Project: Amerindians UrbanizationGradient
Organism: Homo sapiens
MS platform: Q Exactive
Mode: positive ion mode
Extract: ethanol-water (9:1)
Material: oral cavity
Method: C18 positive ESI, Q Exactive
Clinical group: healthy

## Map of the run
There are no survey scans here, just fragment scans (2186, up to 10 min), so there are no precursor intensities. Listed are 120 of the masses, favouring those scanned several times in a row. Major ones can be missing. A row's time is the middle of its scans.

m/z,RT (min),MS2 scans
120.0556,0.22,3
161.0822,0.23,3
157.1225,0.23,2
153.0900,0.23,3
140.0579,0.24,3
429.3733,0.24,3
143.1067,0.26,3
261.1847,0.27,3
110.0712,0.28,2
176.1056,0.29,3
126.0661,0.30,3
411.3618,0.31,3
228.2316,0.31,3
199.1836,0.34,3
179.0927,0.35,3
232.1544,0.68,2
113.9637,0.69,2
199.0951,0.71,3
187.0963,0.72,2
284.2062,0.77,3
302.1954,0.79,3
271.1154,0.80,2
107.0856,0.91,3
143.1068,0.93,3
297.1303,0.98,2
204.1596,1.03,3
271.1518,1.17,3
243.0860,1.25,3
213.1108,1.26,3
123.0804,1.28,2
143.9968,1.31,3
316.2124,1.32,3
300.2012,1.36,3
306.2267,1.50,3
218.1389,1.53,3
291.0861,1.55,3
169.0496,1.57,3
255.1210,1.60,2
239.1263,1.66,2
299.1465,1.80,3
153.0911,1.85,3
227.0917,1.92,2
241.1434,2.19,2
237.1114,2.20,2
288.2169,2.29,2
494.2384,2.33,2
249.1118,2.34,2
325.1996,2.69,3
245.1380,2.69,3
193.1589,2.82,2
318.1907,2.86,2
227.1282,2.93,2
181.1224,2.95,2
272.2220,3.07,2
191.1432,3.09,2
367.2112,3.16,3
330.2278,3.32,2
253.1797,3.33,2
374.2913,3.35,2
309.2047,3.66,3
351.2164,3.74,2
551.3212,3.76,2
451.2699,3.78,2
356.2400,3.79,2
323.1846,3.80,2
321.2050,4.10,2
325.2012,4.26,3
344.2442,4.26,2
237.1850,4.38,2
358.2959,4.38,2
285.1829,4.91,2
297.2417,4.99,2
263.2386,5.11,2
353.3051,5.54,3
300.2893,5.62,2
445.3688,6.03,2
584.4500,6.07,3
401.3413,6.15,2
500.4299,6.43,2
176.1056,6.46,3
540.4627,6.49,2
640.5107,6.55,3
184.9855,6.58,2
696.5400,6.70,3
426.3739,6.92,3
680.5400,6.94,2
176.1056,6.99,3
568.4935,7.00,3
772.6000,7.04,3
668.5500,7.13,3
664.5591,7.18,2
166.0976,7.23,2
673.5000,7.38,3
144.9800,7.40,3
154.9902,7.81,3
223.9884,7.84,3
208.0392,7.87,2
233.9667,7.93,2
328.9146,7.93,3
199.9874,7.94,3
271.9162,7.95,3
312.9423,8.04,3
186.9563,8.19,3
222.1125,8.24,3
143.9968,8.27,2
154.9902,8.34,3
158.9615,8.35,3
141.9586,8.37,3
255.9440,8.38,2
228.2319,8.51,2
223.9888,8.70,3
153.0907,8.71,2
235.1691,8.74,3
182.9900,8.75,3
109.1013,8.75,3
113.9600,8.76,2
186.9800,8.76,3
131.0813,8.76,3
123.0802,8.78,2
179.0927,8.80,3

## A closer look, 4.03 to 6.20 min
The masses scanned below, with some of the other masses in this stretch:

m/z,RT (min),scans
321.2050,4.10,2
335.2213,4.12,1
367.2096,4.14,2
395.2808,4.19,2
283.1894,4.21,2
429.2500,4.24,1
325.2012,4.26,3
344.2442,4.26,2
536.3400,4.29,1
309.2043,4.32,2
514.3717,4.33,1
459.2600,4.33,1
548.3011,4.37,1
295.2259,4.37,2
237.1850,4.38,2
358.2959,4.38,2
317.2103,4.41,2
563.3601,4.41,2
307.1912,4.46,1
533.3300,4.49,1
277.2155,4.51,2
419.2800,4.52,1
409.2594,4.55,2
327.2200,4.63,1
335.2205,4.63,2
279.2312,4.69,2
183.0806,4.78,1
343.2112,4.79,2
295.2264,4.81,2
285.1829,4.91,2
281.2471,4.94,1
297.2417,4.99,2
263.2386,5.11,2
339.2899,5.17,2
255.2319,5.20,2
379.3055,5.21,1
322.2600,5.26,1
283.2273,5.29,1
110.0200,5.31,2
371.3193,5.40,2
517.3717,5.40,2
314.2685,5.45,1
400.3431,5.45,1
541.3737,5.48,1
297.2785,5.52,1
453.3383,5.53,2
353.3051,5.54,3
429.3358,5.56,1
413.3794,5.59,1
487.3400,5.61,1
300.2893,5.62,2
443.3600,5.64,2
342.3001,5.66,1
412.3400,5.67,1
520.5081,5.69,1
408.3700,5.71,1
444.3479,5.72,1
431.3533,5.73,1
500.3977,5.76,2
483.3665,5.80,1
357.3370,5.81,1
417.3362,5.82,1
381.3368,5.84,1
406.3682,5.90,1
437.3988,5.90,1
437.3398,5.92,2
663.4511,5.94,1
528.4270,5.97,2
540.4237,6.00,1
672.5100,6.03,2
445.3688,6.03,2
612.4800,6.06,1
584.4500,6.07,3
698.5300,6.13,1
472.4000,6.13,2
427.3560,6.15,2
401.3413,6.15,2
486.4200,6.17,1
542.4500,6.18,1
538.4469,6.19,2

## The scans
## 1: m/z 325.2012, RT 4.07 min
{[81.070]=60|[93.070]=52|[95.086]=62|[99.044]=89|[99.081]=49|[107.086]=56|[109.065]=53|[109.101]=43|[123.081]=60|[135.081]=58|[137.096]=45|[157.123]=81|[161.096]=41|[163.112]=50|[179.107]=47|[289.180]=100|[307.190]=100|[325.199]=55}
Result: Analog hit: FA 18:2;O3 | [M+H-2H2O]+ | delta +31.9898 | +O2. That gives C18H29O5+. The formula is firmer than the structure.
Peaks:
  m/z 325.199 C18H29O5+ precursor
  m/z 307.190 C18H27O4+ (H2O lost)
  m/z 289.180 C18H25O3+ (2 H2O lost)
  m/z 179.107 C11H15O2+ (C7H14O3 lost)
  m/z 163.112 C11H15O+ (C7H14O4 lost)
  m/z 137.096 C9H13O+ (C9H16O4 lost)
  m/z 135.081 C9H11O+ (C9H18O4 lost)
  m/z 109.101 C8H13+
  m/z 109.065 C7H9O+
  m/z 107.086 C8H11+
  m/z 99.044 C5H7O2+
  m/z 95.086 C7H11+
  m/z 93.070 C7H9+
  m/z 81.070 C6H9+

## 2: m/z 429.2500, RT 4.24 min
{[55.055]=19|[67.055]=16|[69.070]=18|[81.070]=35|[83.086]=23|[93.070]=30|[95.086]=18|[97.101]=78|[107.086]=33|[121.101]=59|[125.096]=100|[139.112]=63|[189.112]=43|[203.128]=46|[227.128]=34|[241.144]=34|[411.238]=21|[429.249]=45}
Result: Composition C22H37O8+; not identified further.
Peaks:
  m/z 429.249 C22H37O8+ precursor
  m/z 411.238 C22H35O7+ (H2O lost)
  m/z 241.144 C13H21O4+ (C9H16O4 lost)
  m/z 227.128 C12H19O4+
  m/z 203.128 C10H19O4+
  m/z 189.112 C9H17O4+
  m/z 139.112 C9H15O+
  m/z 107.086 C8H11+
  m/z 97.101 C7H13+
  m/z 95.086 C7H11+
  m/z 93.070 C7H9+
  m/z 83.086 C6H11+
  m/z 81.070 C6H9+
  m/z 69.070 C5H9+
  m/z 67.055 C5H7+
  m/z 55.055 C4H7+

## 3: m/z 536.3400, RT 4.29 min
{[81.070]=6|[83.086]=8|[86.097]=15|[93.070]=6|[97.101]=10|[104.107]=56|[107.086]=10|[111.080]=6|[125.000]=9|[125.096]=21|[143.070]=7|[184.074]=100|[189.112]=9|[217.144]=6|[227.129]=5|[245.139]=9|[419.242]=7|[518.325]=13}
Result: Formula candidates: C30H50NO5S+ 0.41. Fragments with one fitting formula: 143.070 C7H11O3+, 107.086 C8H11+, 104.107 C5H14NO+, 97.101 C7H13+, 93.070 C7H9+, 86.097 C5H12N+, 83.086 C6H11+, 81.070 C6H9+.

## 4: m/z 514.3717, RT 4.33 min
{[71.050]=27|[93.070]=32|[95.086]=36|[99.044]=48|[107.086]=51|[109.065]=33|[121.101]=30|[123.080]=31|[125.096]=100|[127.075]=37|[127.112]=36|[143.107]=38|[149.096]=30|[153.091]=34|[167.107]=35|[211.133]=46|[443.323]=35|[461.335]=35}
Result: Formula candidates: C28H52NO7+ 0.26. Fragments with one fitting formula: 143.107 C8H15O2+, 109.065 C7H9O+, 107.086 C8H11+, 99.044 C5H7O2+, 95.086 C7H11+, 93.070 C7H9+, 71.050 C4H7O+.

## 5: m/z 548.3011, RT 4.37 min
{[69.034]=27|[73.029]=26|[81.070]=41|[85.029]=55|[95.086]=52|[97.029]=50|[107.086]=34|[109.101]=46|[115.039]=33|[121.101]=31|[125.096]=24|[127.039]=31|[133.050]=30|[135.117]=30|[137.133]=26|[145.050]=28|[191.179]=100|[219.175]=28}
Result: Formula candidates: C33H42NO6+ 0.68. If C33H42NO6+: assigned product ions: 219.175 C15H23O+, 191.179 C14H23+, 145.050 C6H9O4+, 137.133 C10H17+, 133.050 C5H9O4+, 127.039 C6H7O3+, 115.039 C5H7O3+, 109.101 C8H13+, 107.086 C8H11+, 97.029 C5H5O2+, 95.086 C7H11+, 85.029 C4H5O2+, 81.070 C6H9+, 73.029 C3H5O2+, 69.034 C4H5O+.

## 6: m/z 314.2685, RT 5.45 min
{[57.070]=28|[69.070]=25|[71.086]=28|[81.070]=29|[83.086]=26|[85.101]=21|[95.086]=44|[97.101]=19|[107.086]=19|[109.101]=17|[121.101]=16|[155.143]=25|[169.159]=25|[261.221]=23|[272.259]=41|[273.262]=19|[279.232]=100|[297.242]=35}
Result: Composition C18H36NO3+; not identified further.
Peaks:
  m/z 297.242 C18H33O3+ (NH3 lost)
  m/z 279.232 C18H31O2+ (H2O + NH3 lost)
  m/z 272.259 C16H34NO2+ (C2H2O lost)
  m/z 261.221 C18H29O+ (2 H2O + NH3 lost)
  m/z 169.159 C11H21O+ (C7H15NO2 lost)
  m/z 155.143 C10H19O+ (C8H17NO2 lost)
  m/z 109.101 C8H13+
  m/z 107.086 C8H11+
  m/z 97.101 C7H13+
  m/z 95.086 C7H11+
  m/z 85.101 C6H13+
  m/z 83.086 C6H11+
  m/z 81.070 C6H9+
  m/z 71.086 C5H11+
  m/z 69.070 C5H9+
  m/z 57.070 C4H9+

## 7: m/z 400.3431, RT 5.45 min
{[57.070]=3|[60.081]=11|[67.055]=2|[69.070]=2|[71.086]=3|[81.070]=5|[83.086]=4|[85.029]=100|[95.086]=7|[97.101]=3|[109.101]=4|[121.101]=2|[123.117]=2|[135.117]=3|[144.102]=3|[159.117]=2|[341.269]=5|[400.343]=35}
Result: acylcarnitine; CAR 16:0; C23H45NO4; [M+H]+.
Peaks:
  m/z 400.343 C23H46NO4+ precursor
  m/z 341.269 C20H37O4+ (C3H9N lost)
  m/z 109.101 C8H13+
  m/z 95.086 C7H11+
  m/z 85.029 C4H5O2+
  m/z 81.070 C6H9+
  m/z 60.081 C3H10N+

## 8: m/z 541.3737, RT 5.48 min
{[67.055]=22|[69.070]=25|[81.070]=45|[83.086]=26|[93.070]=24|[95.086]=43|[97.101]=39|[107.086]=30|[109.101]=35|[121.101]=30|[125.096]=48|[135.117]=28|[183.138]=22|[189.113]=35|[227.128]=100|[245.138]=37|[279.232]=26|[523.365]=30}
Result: Tentative composition C30H53O8+.
Peaks:
  m/z 523.365 C30H51O7+ (H2O lost)
  m/z 279.232 C18H31O2+
  m/z 245.138 C12H21O5+
  m/z 227.128 C12H19O4+
  m/z 189.113 C9H17O4+
  m/z 183.138 C11H19O2+
  m/z 109.101 C8H13+
  m/z 107.086 C8H11+
  m/z 97.101 C7H13+
  m/z 95.086 C7H11+
  m/z 93.070 C7H9+
  m/z 83.086 C6H11+
  m/z 81.070 C6H9+
  m/z 69.070 C5H9+
  m/z 67.055 C5H7+

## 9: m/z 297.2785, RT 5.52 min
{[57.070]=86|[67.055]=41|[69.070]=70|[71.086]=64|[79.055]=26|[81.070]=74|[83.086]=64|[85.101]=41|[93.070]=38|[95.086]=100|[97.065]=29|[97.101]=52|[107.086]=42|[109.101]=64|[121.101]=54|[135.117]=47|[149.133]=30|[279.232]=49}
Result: Composition C19H37O2+; not identified further.
Peaks:
  m/z 149.133 C11H17+
  m/z 109.101 C8H13+ (C11H24O2 lost)
  m/z 107.086 C8H11+
  m/z 97.101 C7H13+
  m/z 97.065 C6H9O+
  m/z 95.086 C7H11+
  m/z 93.070 C7H9+
  m/z 85.101 C6H13+
  m/z 83.086 C6H11+
  m/z 81.070 C6H9+
  m/z 79.055 C6H7+
  m/z 71.086 C5H11+
  m/z 69.070 C5H9+
  m/z 67.055 C5H7+
  m/z 57.070 C4H9+

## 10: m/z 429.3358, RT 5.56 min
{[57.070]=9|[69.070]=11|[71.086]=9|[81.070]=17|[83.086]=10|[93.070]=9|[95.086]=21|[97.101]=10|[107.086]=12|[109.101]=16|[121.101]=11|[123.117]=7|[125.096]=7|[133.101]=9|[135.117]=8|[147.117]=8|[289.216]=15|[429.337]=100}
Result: Composition C28H45O3+; not identified further.
Peaks:
  m/z 429.337 C28H45O3+ precursor
  m/z 289.216 C19H29O2+ (C9H16O lost)
  m/z 147.117 C11H15+
  m/z 123.117 C9H15+
  m/z 109.101 C8H13+
  m/z 107.086 C8H11+
  m/z 97.101 C7H13+
  m/z 95.086 C7H11+
  m/z 93.070 C7H9+
  m/z 83.086 C6H11+
  m/z 81.070 C6H9+
  m/z 71.086 C5H11+
  m/z 69.070 C5H9+
  m/z 57.070 C4H9+
Candidates for C28H44O3 [M+H]+, with the chance of each:
  Ergosterol peroxide, CC(C)C(C)C=CC(C)C1CCC2C1(C)CCC1C23C=CC2(CC(O)CCC12C)OO3: 33%
  something else: 67%

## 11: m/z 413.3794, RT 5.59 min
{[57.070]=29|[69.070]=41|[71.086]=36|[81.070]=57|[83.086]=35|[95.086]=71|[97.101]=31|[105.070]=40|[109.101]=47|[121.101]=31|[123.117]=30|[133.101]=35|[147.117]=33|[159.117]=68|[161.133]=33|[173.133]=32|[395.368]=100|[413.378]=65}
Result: Composition C29H49O+; not identified further. Class: Steroids and steroid derivatives.
Peaks:
  m/z 413.378 C29H49O+ precursor
  m/z 395.368 C29H47+ (H2O lost)
  m/z 173.133 C13H17+
  m/z 161.133 C12H17+
  m/z 159.117 C12H15+
  m/z 147.117 C11H15+
  m/z 123.117 C9H15+
  m/z 109.101 C8H13+
  m/z 105.070 C8H9+
  m/z 97.101 C7H13+
  m/z 95.086 C7H11+
  m/z 83.086 C6H11+
  m/z 81.070 C6H9+
  m/z 71.086 C5H11+
  m/z 69.070 C5H9+
  m/z 57.070 C4H9+
Candidates for C29H52O3 [M+H-2H2O]+, with the chance of each:
  CCC(CCC(C)C1CCC2C3CC(O)C4(O)CC(O)CCC4(C)C3CCC12C)C(C)C: 6%
  CCC(CCC(C)C1CCC2C3C(O)CC4(O)CC(O)CCC4(C)C3CCC12C)C(C)C: 4%
  something else: 90%

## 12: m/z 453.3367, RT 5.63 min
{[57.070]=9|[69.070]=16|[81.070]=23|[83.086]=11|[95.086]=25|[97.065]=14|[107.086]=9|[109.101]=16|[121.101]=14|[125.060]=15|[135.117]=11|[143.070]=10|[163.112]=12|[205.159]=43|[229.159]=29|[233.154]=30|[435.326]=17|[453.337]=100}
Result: Composition C30H45O3+; not identified further.
Peaks:
  m/z 453.337 C30H45O3+ precursor
  m/z 435.326 C30H43O2+ (H2O lost)
  m/z 233.154 C15H21O2+
  m/z 229.159 C16H21O+
  m/z 205.159 C14H21O+
  m/z 163.112 C11H15O+
  m/z 143.070 C7H11O3+
  m/z 125.060 C7H9O2+
  m/z 109.101 C8H13+
  m/z 107.086 C8H11+
  m/z 97.065 C6H9O+
  m/z 95.086 C7H11+
  m/z 83.086 C6H11+
  m/z 81.070 C6H9+
  m/z 69.070 C5H9+
  m/z 57.070 C4H9+

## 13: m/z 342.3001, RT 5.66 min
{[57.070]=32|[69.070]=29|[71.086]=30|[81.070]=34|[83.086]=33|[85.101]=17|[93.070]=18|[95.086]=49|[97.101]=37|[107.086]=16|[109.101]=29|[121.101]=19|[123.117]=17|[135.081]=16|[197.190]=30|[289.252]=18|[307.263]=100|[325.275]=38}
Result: Composition C20H40NO3+; not identified further.
Peaks:
  m/z 325.275 C20H37O3+ (NH3 lost)
  m/z 307.263 C20H35O2+ (H2O + NH3 lost)
  m/z 289.252 C20H33O+ (2 H2O + NH3 lost)
  m/z 197.190 C13H25O+ (C7H15NO2 lost)
  m/z 135.081 C9H11O+
  m/z 123.117 C9H15+
  m/z 109.101 C8H13+
  m/z 107.086 C8H11+
  m/z 97.101 C7H13+
  m/z 95.086 C7H11+
  m/z 93.070 C7H9+
  m/z 85.101 C6H13+
  m/z 83.086 C6H11+
  m/z 81.070 C6H9+
  m/z 71.086 C5H11+
  m/z 69.070 C5H9+
  m/z 57.070 C4H9+

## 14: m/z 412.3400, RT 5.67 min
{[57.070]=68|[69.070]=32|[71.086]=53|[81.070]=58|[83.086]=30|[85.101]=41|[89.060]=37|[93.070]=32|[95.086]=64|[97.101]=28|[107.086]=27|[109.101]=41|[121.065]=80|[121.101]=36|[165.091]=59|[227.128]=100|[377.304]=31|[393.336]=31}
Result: C24H46NO4+; most likely C24H42O4 as [M+NH4]+. No structure assigned.
Peaks:
  m/z 377.304 C24H41O3+ (H2O + NH3 lost)
  m/z 227.128 C12H19O4+ (C12H27N lost)
  m/z 165.091 C10H13O2+
  m/z 121.065 C8H9O+
  m/z 109.101 C8H13+
  m/z 107.086 C8H11+
  m/z 97.101 C7H13+
  m/z 95.086 C7H11+
  m/z 93.070 C7H9+
  m/z 85.101 C6H13+
  m/z 83.086 C6H11+
  m/z 81.070 C6H9+
  m/z 71.086 C5H11+
  m/z 69.070 C5H9+
  m/z 57.070 C4H9+

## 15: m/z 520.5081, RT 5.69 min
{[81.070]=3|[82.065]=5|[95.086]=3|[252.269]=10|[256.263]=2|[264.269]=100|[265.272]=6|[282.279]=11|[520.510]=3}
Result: Level 3: Cer 18:1;O2/16:0 | C34H67NO3 | [M+H-H2O]+.
Peaks:
  m/z 520.510 C34H66NO2+ precursor
  m/z 282.279 C18H36NO+
  m/z 264.269 C18H34N+
  m/z 252.269 C17H34N+
  m/z 82.065 C5H8N+

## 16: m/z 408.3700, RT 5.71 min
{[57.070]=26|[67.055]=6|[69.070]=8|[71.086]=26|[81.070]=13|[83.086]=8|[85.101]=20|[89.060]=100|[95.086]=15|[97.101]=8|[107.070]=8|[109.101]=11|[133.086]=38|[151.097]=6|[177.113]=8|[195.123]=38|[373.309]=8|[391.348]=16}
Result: C22H50NO5+; most likely C22H46O5 as [M+NH4]+. No structure assigned.
Peaks:
  m/z 195.123 C8H19O5+
  m/z 151.097 C6H15O4+
  m/z 109.101 C8H13+
  m/z 107.070 C4H11O3+
  m/z 97.101 C7H13+
  m/z 95.086 C7H11+
  m/z 85.101 C6H13+
  m/z 83.086 C6H11+
  m/z 81.070 C6H9+
  m/z 71.086 C5H11+
  m/z 69.070 C5H9+
  m/z 67.055 C5H7+
  m/z 57.070 C4H9+
Candidates for C22H46O5 [M+NH4]+, with the chance of each:
  2-[2-[2-(2-tetradecoxyethoxy)ethoxy]ethoxy]ethanol, CCCCCCCCCCCCCCOCCOCCOCCOCCO: 44%
  something else: 56%

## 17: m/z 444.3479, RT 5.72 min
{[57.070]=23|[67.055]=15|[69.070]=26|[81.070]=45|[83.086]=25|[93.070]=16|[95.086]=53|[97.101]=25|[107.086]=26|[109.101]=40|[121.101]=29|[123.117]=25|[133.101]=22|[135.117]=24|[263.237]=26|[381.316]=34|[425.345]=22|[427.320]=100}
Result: Tentative composition C28H46NO3+. This ion alone may not settle the call.
Peaks:
  m/z 427.320 C28H43O3+ (NH3 lost)
  m/z 381.316 C27H41O+ (CH5NO2 lost)
  m/z 263.237 C18H31O+ (C10H15NO2 lost)
  m/z 123.117 C9H15+
  m/z 109.101 C8H13+
  m/z 107.086 C8H11+
  m/z 97.101 C7H13+
  m/z 95.086 C7H11+
  m/z 93.070 C7H9+
  m/z 83.086 C6H11+
  m/z 81.070 C6H9+
  m/z 69.070 C5H9+
  m/z 67.055 C5H7+
  m/z 57.070 C4H9+

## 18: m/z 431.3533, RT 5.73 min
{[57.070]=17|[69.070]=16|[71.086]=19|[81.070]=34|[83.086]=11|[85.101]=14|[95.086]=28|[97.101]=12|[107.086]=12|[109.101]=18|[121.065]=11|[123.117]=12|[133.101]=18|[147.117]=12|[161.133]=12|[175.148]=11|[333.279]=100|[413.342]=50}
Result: Tentative composition C28H47O3+.
Peaks:
  m/z 413.342 C28H45O2+ (H2O lost)
  m/z 333.279 C22H37O2+ (C6H10O lost)
  m/z 175.148 C13H19+
  m/z 161.133 C12H17+
  m/z 147.117 C11H15+
  m/z 123.117 C9H15+
  m/z 121.065 C8H9O+
  m/z 109.101 C8H13+
  m/z 107.086 C8H11+
  m/z 97.101 C7H13+
  m/z 95.086 C7H11+
  m/z 85.101 C6H13+
  m/z 83.086 C6H11+
  m/z 81.070 C6H9+
  m/z 71.086 C5H11+
  m/z 69.070 C5H9+
  m/z 57.070 C4H9+

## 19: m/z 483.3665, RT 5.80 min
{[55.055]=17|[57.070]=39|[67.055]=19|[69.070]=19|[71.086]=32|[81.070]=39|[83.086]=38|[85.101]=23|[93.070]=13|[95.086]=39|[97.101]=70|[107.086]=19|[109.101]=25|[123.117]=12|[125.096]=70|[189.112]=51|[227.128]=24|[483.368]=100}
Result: Composition C28H51O6+; not identified further. Possibly formed in the source.
Peaks:
  m/z 483.368 C28H51O6+ precursor
  m/z 227.128 C12H19O4+
  m/z 189.112 C9H17O4+
  m/z 123.117 C9H15+
  m/z 109.101 C8H13+
  m/z 107.086 C8H11+
  m/z 97.101 C7H13+
  m/z 95.086 C7H11+
  m/z 93.070 C7H9+
  m/z 85.101 C6H13+
  m/z 83.086 C6H11+
  m/z 81.070 C6H9+
  m/z 71.086 C5H11+
  m/z 69.070 C5H9+
  m/z 67.055 C5H7+
  m/z 57.070 C4H9+
  m/z 55.055 C4H7+

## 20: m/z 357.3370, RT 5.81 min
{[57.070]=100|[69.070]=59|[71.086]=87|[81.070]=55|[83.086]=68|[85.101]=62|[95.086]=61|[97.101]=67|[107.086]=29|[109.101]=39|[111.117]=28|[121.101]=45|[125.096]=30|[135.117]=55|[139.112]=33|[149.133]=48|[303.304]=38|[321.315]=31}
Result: Level 3: related to the [M+H]+ ion of 16-hydroxypalmitic acid, O=C(O)CCCCCCCCCCCCCCCO, with +C6H12 (+84.0939 Da). Likely C22H44O3, observed as [M+H]+. Suggests C6H12 more (longer chain).
Peaks:
  m/z 321.315 C22H41O+ (2 H2O lost)
  m/z 303.304 C22H39+ (3 H2O lost)
  m/z 149.133 C11H17+
  m/z 139.112 C9H15O+
  m/z 111.117 C8H15+
  m/z 109.101 C8H13+
  m/z 107.086 C8H11+
  m/z 97.101 C7H13+
  m/z 95.086 C7H11+
  m/z 85.101 C6H13+
  m/z 83.086 C6H11+
  m/z 81.070 C6H9+
  m/z 71.086 C5H11+
  m/z 69.070 C5H9+
  m/z 57.070 C4H9+

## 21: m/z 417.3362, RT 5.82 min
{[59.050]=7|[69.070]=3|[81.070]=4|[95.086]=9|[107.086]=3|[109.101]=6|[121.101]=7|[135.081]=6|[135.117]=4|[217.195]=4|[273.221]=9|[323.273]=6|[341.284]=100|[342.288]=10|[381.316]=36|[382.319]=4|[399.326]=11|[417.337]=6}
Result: Composition C27H45O3+; not identified further.
Peaks:
  m/z 417.337 C27H45O3+ precursor
  m/z 399.326 C27H43O2+ (H2O lost)
  m/z 381.316 C27H41O+ (2 H2O lost)
  m/z 341.284 C24H37O+ (C3H8O2 lost)
  m/z 323.273 C24H35+
  m/z 273.221 C19H29O+ (C8H16O2 lost)
  m/z 135.081 C9H11O+
  m/z 109.101 C8H13+
  m/z 95.086 C7H11+
  m/z 81.070 C6H9+
  m/z 59.050 C3H7O+

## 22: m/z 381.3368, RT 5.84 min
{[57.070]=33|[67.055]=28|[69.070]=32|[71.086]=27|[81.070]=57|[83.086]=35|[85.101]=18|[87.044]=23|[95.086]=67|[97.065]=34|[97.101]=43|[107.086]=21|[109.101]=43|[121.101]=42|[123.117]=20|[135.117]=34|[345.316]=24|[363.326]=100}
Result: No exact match. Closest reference: FA 18:2;O ([M+H]+ 297.2424), shifted by +84.0939 (+C6H12). Likely C24H44O3, observed as [M+H]+. Likely change: C6H12 more (longer chain). The formula is firmer than the structure.
Peaks:
  m/z 363.326 C24H43O2+ (H2O lost)
  m/z 345.316 C24H41O+ (2 H2O lost)
  m/z 123.117 C9H15+
  m/z 109.101 C8H13+
  m/z 107.086 C8H11+
  m/z 97.101 C7H13+
  m/z 97.065 C6H9O+
  m/z 95.086 C7H11+
  m/z 85.101 C6H13+
  m/z 83.086 C6H11+
  m/z 81.070 C6H9+
  m/z 71.086 C5H11+
  m/z 69.070 C5H9+
  m/z 67.055 C5H7+
  m/z 57.070 C4H9+

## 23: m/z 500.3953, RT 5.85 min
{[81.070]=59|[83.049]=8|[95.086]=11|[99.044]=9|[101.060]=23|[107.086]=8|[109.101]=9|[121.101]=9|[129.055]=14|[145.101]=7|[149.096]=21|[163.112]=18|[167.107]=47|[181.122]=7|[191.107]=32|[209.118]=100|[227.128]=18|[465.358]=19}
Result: Composition C28H54NO6+; not identified further.
Peaks:
  m/z 465.358 C28H49O5+ (H2O + NH3 lost)
  m/z 227.128 C12H19O4+
  m/z 209.118 C12H17O3+
  m/z 191.107 C12H15O2+
  m/z 181.122 C11H17O2+
  m/z 167.107 C10H15O2+
  m/z 163.112 C11H15O+
  m/z 149.096 C10H13O+
  m/z 145.101 C11H13+
  m/z 129.055 C6H9O3+
  m/z 109.101 C8H13+
  m/z 107.086 C8H11+
  m/z 101.060 C5H9O2+
  m/z 99.044 C5H7O2+
  m/z 95.086 C7H11+
  m/z 83.049 C5H7O+
  m/z 81.070 C6H9+

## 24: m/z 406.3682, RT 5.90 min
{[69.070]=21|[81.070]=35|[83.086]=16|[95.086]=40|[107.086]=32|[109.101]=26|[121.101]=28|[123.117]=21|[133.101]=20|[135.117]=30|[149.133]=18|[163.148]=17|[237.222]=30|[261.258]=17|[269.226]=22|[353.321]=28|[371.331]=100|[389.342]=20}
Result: C26H48NO2+; most likely C26H44O2 as [M+NH4]+. No structure assigned.
Peaks:
  m/z 389.342 C26H45O2+ (NH3 lost)
  m/z 371.331 C26H43O+ (H2O + NH3 lost)
  m/z 353.321 C26H41+ (2 H2O + NH3 lost)
  m/z 261.258 C19H33+ (C7H15NO2 lost)
  m/z 237.222 C16H29O+ (C10H19NO lost)
  m/z 163.148 C12H19+
  m/z 149.133 C11H17+
  m/z 123.117 C9H15+
  m/z 109.101 C8H13+
  m/z 107.086 C8H11+
  m/z 95.086 C7H11+
  m/z 83.086 C6H11+
  m/z 81.070 C6H9+
  m/z 69.070 C5H9+

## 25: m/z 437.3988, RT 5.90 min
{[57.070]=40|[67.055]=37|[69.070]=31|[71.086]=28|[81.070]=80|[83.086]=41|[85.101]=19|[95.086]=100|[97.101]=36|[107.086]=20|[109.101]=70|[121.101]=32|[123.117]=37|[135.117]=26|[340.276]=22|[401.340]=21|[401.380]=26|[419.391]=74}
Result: Composition C28H53O3+; not identified further. Class: Fatty Acyls.
Peaks:
  m/z 419.391 C28H51O2+ (H2O lost)
  m/z 401.380 C28H49O+ (2 H2O lost)
  m/z 123.117 C9H15+
  m/z 109.101 C8H13+
  m/z 107.086 C8H11+
  m/z 97.101 C7H13+
  m/z 95.086 C7H11+
  m/z 85.101 C6H13+
  m/z 83.086 C6H11+
  m/z 81.070 C6H9+
  m/z 71.086 C5H11+
  m/z 69.070 C5H9+
  m/z 67.055 C5H7+
  m/z 57.070 C4H9+

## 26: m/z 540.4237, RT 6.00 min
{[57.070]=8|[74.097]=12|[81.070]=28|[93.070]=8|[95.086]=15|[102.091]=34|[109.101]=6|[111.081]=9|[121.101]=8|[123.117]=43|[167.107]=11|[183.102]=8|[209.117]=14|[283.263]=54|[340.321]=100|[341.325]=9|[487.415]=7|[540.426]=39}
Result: C31H58NO6+; most likely C31H57NO6 as [M+H]+. No structure assigned.
Peaks:
  m/z 540.426 C31H58NO6+ precursor
  m/z 340.321 C21H42NO2+
  m/z 283.263 C18H35O2+
  m/z 209.117 C12H17O3+
  m/z 183.102 C10H15O3+
  m/z 167.107 C10H15O2+
  m/z 123.117 C9H15+
  m/z 111.081 C7H11O+
  m/z 109.101 C8H13+
  m/z 102.091 C5H12NO+
  m/z 95.086 C7H11+
  m/z 93.070 C7H9+
  m/z 81.070 C6H9+
  m/z 74.097 C4H12N+
  m/z 57.070 C4H9+
Candidates for C31H57NO6 [M+H]+, with the chance of each:
  CCCCCCCCCCCCCCCC(=O)OCCN1C(C)(C)CC(OC(=O)CCC(=O)O)CC1(C)C (in silico): 18%
  something else: 82%

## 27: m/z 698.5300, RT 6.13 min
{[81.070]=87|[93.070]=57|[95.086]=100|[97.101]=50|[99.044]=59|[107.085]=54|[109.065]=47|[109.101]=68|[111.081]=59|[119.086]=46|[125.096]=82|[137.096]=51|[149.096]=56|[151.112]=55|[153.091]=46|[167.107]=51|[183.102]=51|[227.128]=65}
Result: Fragments with one fitting formula: 119.086 C9H11+, 111.081 C7H11O+, 109.101 C8H13+, 109.065 C7H9O+, 107.085 C8H11+, 97.101 C7H13+, 95.086 C7H11+, 93.070 C7H9+, 81.070 C6H9+.

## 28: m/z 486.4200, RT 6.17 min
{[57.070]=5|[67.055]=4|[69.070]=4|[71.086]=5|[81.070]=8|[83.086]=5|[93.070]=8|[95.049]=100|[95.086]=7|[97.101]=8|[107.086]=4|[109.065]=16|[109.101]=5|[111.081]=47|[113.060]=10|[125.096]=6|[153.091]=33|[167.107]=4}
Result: Fragments with one fitting formula: 109.101 C8H13+, 109.065 C7H9O+, 97.101 C7H13+, 95.086 C7H11+, 95.049 C6H7O+, 93.070 C7H9+, 83.086 C6H11+, 81.070 C6H9+, 71.086 C5H11+.

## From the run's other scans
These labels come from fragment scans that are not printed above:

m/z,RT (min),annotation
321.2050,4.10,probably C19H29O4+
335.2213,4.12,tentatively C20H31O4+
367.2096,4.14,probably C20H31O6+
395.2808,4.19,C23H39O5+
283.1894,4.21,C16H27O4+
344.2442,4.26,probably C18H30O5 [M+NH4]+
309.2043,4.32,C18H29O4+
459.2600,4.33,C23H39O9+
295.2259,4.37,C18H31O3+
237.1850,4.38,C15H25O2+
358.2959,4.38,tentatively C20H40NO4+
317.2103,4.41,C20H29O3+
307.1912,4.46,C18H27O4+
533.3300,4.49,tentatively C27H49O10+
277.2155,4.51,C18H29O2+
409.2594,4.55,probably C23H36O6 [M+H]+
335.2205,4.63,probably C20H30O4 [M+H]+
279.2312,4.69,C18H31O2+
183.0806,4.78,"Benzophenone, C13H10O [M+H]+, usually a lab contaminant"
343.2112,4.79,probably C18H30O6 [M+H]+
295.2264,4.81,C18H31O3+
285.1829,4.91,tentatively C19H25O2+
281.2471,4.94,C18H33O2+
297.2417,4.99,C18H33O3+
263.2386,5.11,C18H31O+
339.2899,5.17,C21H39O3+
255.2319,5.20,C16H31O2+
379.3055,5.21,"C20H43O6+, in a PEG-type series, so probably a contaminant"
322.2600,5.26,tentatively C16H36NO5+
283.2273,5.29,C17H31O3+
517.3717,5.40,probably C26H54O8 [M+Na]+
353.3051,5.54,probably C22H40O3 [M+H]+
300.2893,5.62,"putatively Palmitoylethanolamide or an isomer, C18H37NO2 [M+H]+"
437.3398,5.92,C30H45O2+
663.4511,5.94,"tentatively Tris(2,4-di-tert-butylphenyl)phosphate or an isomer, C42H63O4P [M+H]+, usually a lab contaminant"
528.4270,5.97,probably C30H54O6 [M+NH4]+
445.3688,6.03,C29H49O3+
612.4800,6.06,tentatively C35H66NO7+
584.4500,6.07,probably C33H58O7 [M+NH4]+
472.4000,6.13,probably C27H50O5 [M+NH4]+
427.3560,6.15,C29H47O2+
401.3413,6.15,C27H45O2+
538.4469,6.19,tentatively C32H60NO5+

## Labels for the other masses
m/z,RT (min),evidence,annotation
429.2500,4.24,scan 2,C22H37O8+
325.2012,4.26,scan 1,C18H29O5+
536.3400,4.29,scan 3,unknown
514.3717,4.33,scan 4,unknown
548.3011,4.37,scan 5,unknown
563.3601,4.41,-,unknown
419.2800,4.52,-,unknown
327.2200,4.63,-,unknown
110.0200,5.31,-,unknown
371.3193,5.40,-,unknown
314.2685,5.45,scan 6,C18H36NO3+
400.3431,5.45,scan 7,"CAR 16:0, C23H45NO4 [M+H]+"
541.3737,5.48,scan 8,tentatively C30H53O8+
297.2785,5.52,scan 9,C19H37O2+
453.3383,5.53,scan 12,C30H45O3+
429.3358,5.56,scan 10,C28H45O3+
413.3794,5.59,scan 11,C29H49O+
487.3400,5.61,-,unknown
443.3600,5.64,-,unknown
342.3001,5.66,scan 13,C20H40NO3+
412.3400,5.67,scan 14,probably C24H42O4 [M+NH4]+
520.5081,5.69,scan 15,"Cer 18:1;O2/16:0, C34H67NO3 [M+H-H2O]+"
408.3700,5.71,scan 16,probably C22H46O5 [M+NH4]+
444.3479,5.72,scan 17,tentatively C28H46NO3+
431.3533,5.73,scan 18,tentatively C28H47O3+
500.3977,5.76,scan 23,C28H54NO6+
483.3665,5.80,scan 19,probably C28H51O6+
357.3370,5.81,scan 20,probably C22H44O3 [M+H]+
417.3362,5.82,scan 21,C27H45O3+
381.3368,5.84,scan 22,probably C24H44O3 [M+H]+
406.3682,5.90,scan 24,probably C26H44O2 [M+NH4]+
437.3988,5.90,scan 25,C28H53O3+
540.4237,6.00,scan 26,probably C31H57NO6 [M+H]+
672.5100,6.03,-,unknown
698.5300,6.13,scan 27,unknown
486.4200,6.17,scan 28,unknown
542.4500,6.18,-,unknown